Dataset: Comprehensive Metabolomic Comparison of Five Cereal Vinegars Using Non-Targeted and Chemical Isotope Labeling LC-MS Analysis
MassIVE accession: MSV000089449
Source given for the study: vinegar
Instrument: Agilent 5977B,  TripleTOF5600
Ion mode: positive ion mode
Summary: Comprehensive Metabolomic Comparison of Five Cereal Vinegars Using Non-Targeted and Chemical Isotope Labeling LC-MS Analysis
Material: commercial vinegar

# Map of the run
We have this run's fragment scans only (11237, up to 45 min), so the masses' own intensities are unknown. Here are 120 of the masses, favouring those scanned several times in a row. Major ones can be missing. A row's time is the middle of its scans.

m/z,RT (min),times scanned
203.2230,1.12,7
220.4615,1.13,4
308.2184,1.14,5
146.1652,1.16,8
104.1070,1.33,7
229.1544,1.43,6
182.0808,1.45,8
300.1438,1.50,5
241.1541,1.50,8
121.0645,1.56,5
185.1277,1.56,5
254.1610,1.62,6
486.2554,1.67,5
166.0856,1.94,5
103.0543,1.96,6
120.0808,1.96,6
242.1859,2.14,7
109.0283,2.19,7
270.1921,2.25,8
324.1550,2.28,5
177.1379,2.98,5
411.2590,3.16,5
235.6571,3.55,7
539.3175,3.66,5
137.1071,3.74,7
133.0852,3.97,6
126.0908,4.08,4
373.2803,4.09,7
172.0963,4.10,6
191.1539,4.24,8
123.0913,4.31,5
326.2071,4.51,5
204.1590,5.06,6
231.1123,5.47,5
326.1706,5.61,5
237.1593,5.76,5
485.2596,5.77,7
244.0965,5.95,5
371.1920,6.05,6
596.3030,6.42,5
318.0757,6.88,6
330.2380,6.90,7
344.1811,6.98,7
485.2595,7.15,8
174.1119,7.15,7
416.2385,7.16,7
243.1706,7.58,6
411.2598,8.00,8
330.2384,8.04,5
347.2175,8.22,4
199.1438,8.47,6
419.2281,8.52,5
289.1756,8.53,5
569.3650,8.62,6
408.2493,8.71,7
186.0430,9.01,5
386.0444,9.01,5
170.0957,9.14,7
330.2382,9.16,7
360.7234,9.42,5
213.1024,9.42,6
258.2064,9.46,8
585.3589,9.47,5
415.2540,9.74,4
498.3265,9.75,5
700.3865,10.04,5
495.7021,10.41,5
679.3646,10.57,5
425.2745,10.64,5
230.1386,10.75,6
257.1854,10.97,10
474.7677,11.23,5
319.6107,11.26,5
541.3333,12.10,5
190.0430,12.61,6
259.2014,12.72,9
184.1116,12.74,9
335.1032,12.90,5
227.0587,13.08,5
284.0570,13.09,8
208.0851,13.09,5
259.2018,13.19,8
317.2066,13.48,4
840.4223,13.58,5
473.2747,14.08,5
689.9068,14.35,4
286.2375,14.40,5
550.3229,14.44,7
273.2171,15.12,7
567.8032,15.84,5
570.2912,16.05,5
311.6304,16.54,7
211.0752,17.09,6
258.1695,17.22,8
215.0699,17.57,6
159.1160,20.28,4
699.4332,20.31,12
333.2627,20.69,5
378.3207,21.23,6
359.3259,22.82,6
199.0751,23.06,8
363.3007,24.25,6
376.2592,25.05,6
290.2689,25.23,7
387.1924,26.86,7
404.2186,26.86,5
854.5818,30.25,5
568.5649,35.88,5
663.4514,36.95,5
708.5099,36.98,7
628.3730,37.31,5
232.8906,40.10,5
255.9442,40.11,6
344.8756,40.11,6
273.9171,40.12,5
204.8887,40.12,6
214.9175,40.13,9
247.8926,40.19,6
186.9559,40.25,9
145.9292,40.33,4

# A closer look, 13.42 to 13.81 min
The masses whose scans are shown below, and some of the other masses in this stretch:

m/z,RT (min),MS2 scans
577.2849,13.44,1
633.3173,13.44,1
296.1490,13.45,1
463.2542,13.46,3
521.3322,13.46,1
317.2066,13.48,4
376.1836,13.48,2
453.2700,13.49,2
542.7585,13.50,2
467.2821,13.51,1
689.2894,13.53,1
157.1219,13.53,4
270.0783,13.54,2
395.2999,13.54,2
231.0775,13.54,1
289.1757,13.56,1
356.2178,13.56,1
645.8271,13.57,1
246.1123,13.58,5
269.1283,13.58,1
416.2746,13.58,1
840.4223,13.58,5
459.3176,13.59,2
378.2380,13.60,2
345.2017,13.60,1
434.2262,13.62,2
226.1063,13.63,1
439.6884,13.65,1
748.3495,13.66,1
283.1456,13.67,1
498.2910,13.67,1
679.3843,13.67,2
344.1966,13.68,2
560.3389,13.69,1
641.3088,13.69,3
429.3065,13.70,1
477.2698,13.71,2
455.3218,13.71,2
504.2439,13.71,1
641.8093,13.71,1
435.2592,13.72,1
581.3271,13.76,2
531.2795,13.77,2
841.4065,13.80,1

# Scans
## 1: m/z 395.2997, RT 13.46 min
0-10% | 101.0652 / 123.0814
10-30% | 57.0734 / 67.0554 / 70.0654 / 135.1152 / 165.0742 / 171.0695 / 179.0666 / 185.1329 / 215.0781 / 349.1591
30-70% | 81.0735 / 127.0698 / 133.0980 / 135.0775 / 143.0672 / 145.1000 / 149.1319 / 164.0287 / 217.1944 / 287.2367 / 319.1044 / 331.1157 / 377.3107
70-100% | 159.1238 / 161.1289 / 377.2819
Small ions: 159.1238 C6H15N4O+, 123.0814 C8H11O+, 70.0654 C4H8N+, 67.0554 C5H7+.

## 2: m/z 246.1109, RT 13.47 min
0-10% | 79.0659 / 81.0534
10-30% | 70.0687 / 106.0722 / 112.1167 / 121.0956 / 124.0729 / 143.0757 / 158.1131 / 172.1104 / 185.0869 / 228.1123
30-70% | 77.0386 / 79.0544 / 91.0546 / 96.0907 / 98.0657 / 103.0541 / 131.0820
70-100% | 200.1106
Precursor loses C2H2O3 to 172.1104. Small ions: 103.0541 C8H7+, 91.0546 C7H7+, 79.0544 C6H7+, 77.0386 C6H5+.

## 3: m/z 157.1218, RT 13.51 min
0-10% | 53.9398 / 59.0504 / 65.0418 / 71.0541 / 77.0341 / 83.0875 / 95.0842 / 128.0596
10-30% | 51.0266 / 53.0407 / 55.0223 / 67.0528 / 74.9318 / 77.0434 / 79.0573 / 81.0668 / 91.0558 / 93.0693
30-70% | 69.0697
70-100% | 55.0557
Ion formula C9H17O2+; adduct and structure open. This scan alone may not settle the call. Much of the strong signal is not assigned to this ion.

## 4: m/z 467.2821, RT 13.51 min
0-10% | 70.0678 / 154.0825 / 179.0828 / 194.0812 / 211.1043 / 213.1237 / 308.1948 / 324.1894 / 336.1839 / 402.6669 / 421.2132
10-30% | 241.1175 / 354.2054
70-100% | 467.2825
Tentative composition C21H40N4NaO6+. Estimated probability 0.51.
Peaks:
m/z 154.0825 C3H12N3O4+
m/z 194.0812 C10H12NO3+
m/z 213.1237 C10H17N2O3+
m/z 308.1948 C14H27N3NaO3+ (C7H13NO3 lost)
m/z 324.1894 C14H27N3NaO4+ (C7H13NO2 lost)
m/z 467.2825 C21H40N4NaO6+ (precursor)

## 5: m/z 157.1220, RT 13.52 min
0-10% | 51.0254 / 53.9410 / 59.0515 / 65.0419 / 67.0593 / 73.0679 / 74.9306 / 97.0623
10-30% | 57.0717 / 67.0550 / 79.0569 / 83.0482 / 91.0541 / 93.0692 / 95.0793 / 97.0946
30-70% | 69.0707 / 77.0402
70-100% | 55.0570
Ion C9H17O2+, likely [M+H]+ of C9H16O2; structure open. Much of the strong signal is not assigned to this ion.

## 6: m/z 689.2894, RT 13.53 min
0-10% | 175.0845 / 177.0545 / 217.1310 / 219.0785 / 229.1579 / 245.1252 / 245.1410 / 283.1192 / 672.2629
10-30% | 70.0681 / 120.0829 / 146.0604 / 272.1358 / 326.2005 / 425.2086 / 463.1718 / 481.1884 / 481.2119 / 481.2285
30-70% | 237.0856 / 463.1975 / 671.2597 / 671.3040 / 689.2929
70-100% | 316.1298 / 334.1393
Formula candidates: C34H45N2O13+ 0.20.

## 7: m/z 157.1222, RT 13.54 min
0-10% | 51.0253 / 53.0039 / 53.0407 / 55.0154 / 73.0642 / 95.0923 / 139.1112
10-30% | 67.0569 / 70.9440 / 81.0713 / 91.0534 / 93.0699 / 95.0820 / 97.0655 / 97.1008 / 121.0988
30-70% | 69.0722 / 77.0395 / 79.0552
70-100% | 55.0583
Ion C9H17O2+, likely [M+H]+ of C9H16O2; structure open. Much of the strong signal is not assigned to this ion.

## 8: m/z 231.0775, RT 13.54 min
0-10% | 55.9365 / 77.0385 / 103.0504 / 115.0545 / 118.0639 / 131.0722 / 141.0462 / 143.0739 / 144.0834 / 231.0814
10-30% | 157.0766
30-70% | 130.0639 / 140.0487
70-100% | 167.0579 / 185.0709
Ion C12H11N2O3+, likely [M+H]+ of C12H10N2O3; structure open. Estimated probability 0.95.
Peaks:
m/z 77.0385 C6H5+ (C6H6N2O3 lost)
m/z 115.0545 C9H7+ (C3H4N2O3 lost)
m/z 140.0487 C10H6N+ (C2H5NO3 lost)
m/z 157.0766 C10H9N2+ (C2H2O3 lost)
m/z 167.0579 C8H9NO3+•
m/z 185.0709 C11H9N2O+ (CH2O2 lost)
Structure candidates for C12H10N2O3 [M+H]+, most likely first:
O=C1NC(C(=O)O)Cc2c1[nH]c1ccccc21 (0.21)
O=C1NC(C(=O)O)Cc2c[nH]c3cccc1c23 (0.17)
something else (0.62)

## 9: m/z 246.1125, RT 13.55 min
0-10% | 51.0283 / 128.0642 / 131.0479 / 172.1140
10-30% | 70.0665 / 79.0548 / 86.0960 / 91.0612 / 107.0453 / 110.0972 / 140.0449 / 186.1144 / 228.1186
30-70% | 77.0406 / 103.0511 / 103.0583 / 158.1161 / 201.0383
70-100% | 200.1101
Small ions: 110.0972 C7H12N+, 79.0548 C6H7+.

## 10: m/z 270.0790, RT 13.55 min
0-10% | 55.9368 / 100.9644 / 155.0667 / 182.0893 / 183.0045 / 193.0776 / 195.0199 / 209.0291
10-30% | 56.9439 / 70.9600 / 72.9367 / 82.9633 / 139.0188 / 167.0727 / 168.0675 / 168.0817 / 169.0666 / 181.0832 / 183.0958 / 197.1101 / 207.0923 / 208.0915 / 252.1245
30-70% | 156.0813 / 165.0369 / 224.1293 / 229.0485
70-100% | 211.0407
Small ions: 156.0813 C11H10N+.

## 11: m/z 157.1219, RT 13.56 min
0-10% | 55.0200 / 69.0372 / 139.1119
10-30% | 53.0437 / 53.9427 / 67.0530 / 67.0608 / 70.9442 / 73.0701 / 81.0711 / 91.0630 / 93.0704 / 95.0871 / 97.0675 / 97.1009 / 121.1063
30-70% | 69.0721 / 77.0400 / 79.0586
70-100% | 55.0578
Ion formula C9H17O2+; adduct and structure open. This scan alone may not settle the call. Much of the strong signal is not assigned to this ion.

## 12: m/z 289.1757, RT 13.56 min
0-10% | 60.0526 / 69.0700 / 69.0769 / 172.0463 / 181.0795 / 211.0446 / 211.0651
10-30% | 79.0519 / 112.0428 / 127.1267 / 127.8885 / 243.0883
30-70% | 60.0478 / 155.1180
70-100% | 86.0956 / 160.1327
Formula candidates: C13H25N2O5+ 0.25. Precursor loses C5H7NO3 to 160.1327. Small ions: 86.0956 C5H12N+, 69.0700 C5H9+.

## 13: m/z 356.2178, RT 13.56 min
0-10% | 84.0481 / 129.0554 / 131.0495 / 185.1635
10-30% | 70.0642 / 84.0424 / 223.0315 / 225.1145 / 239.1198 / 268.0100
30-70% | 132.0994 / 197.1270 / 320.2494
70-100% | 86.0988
Tentative composition C17H30N3O5+. This scan alone may not settle the call.

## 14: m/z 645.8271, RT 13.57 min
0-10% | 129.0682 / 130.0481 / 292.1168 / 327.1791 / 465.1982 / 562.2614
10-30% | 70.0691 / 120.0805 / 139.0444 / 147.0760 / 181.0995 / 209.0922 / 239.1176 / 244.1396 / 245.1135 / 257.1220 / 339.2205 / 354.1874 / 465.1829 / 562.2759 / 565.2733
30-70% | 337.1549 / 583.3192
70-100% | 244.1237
Small ions: 147.0760 C5H11N2O3+, 120.0805 C8H10N+.

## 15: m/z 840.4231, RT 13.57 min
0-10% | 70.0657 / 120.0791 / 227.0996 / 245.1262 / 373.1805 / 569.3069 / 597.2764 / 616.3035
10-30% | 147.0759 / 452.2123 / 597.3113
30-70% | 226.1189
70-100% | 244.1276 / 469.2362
Small ions: 147.0759 C5H11N2O3+, 70.0657 C4H8N+.

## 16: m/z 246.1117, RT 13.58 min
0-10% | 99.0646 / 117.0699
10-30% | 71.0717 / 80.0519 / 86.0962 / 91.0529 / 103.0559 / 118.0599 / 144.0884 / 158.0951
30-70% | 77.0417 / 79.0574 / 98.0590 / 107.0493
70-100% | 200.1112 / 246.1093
Small ions: 117.0699 C9H9+, 86.0962 C5H12N+.

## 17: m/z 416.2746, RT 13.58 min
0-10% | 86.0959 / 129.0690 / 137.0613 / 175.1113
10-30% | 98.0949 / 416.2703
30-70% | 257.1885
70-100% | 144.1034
Ion formula C20H38N3O6+; adduct and structure open. This scan alone may not settle the call.

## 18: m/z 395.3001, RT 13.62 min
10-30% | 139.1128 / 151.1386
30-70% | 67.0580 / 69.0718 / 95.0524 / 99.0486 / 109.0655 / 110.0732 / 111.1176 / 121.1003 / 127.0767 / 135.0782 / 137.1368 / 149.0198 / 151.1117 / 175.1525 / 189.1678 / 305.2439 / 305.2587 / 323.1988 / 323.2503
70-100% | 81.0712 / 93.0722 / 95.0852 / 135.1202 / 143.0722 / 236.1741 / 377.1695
Small ions: 139.1128 C9H15O+, 111.1176 C8H15+, 109.0655 C7H9O+, 95.0852 C7H11+.

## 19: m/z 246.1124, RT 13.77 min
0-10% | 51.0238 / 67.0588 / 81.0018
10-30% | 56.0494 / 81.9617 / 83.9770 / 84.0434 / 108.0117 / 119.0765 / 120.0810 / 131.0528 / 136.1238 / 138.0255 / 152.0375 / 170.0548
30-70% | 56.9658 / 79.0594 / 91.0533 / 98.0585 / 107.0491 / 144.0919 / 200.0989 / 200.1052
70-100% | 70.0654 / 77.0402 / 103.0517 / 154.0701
Ion formula C14H16NO3+; adduct and structure open. This scan alone may not settle the call. Much of the strong signal is not assigned to this ion.

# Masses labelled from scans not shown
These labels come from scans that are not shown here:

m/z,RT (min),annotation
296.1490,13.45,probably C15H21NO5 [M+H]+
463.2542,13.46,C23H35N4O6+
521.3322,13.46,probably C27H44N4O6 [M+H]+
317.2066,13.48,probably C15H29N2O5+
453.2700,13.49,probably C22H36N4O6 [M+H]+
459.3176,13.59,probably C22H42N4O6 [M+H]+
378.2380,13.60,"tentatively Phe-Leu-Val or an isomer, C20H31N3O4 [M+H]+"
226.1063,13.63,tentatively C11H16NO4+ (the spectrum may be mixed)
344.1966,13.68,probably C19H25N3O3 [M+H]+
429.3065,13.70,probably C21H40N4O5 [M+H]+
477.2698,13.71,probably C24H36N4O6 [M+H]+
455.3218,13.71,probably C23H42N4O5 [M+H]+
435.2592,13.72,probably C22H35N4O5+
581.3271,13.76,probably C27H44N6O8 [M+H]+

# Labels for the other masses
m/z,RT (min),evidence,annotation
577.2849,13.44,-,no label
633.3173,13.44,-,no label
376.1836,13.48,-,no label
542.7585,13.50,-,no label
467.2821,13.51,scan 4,tentatively C21H40N4NaO6+
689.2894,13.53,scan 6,no label
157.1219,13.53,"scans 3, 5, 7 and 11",probably C9H16O2 [M+H]+ (the spectrum may be mixed)
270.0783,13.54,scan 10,no label
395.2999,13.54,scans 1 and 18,no label
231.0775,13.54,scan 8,probably C12H10N2O3 [M+H]+
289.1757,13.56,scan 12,no label
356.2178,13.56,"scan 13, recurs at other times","tentatively C17H30N3O5+ (perhaps background, or a peak's tail)"
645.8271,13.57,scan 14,no label
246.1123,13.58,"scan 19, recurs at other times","probably C14H16NO3+ (the spectrum may be mixed) (perhaps background, or a peak's tail)"
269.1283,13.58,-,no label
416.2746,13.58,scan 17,probably C20H38N3O6+
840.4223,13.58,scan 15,no label
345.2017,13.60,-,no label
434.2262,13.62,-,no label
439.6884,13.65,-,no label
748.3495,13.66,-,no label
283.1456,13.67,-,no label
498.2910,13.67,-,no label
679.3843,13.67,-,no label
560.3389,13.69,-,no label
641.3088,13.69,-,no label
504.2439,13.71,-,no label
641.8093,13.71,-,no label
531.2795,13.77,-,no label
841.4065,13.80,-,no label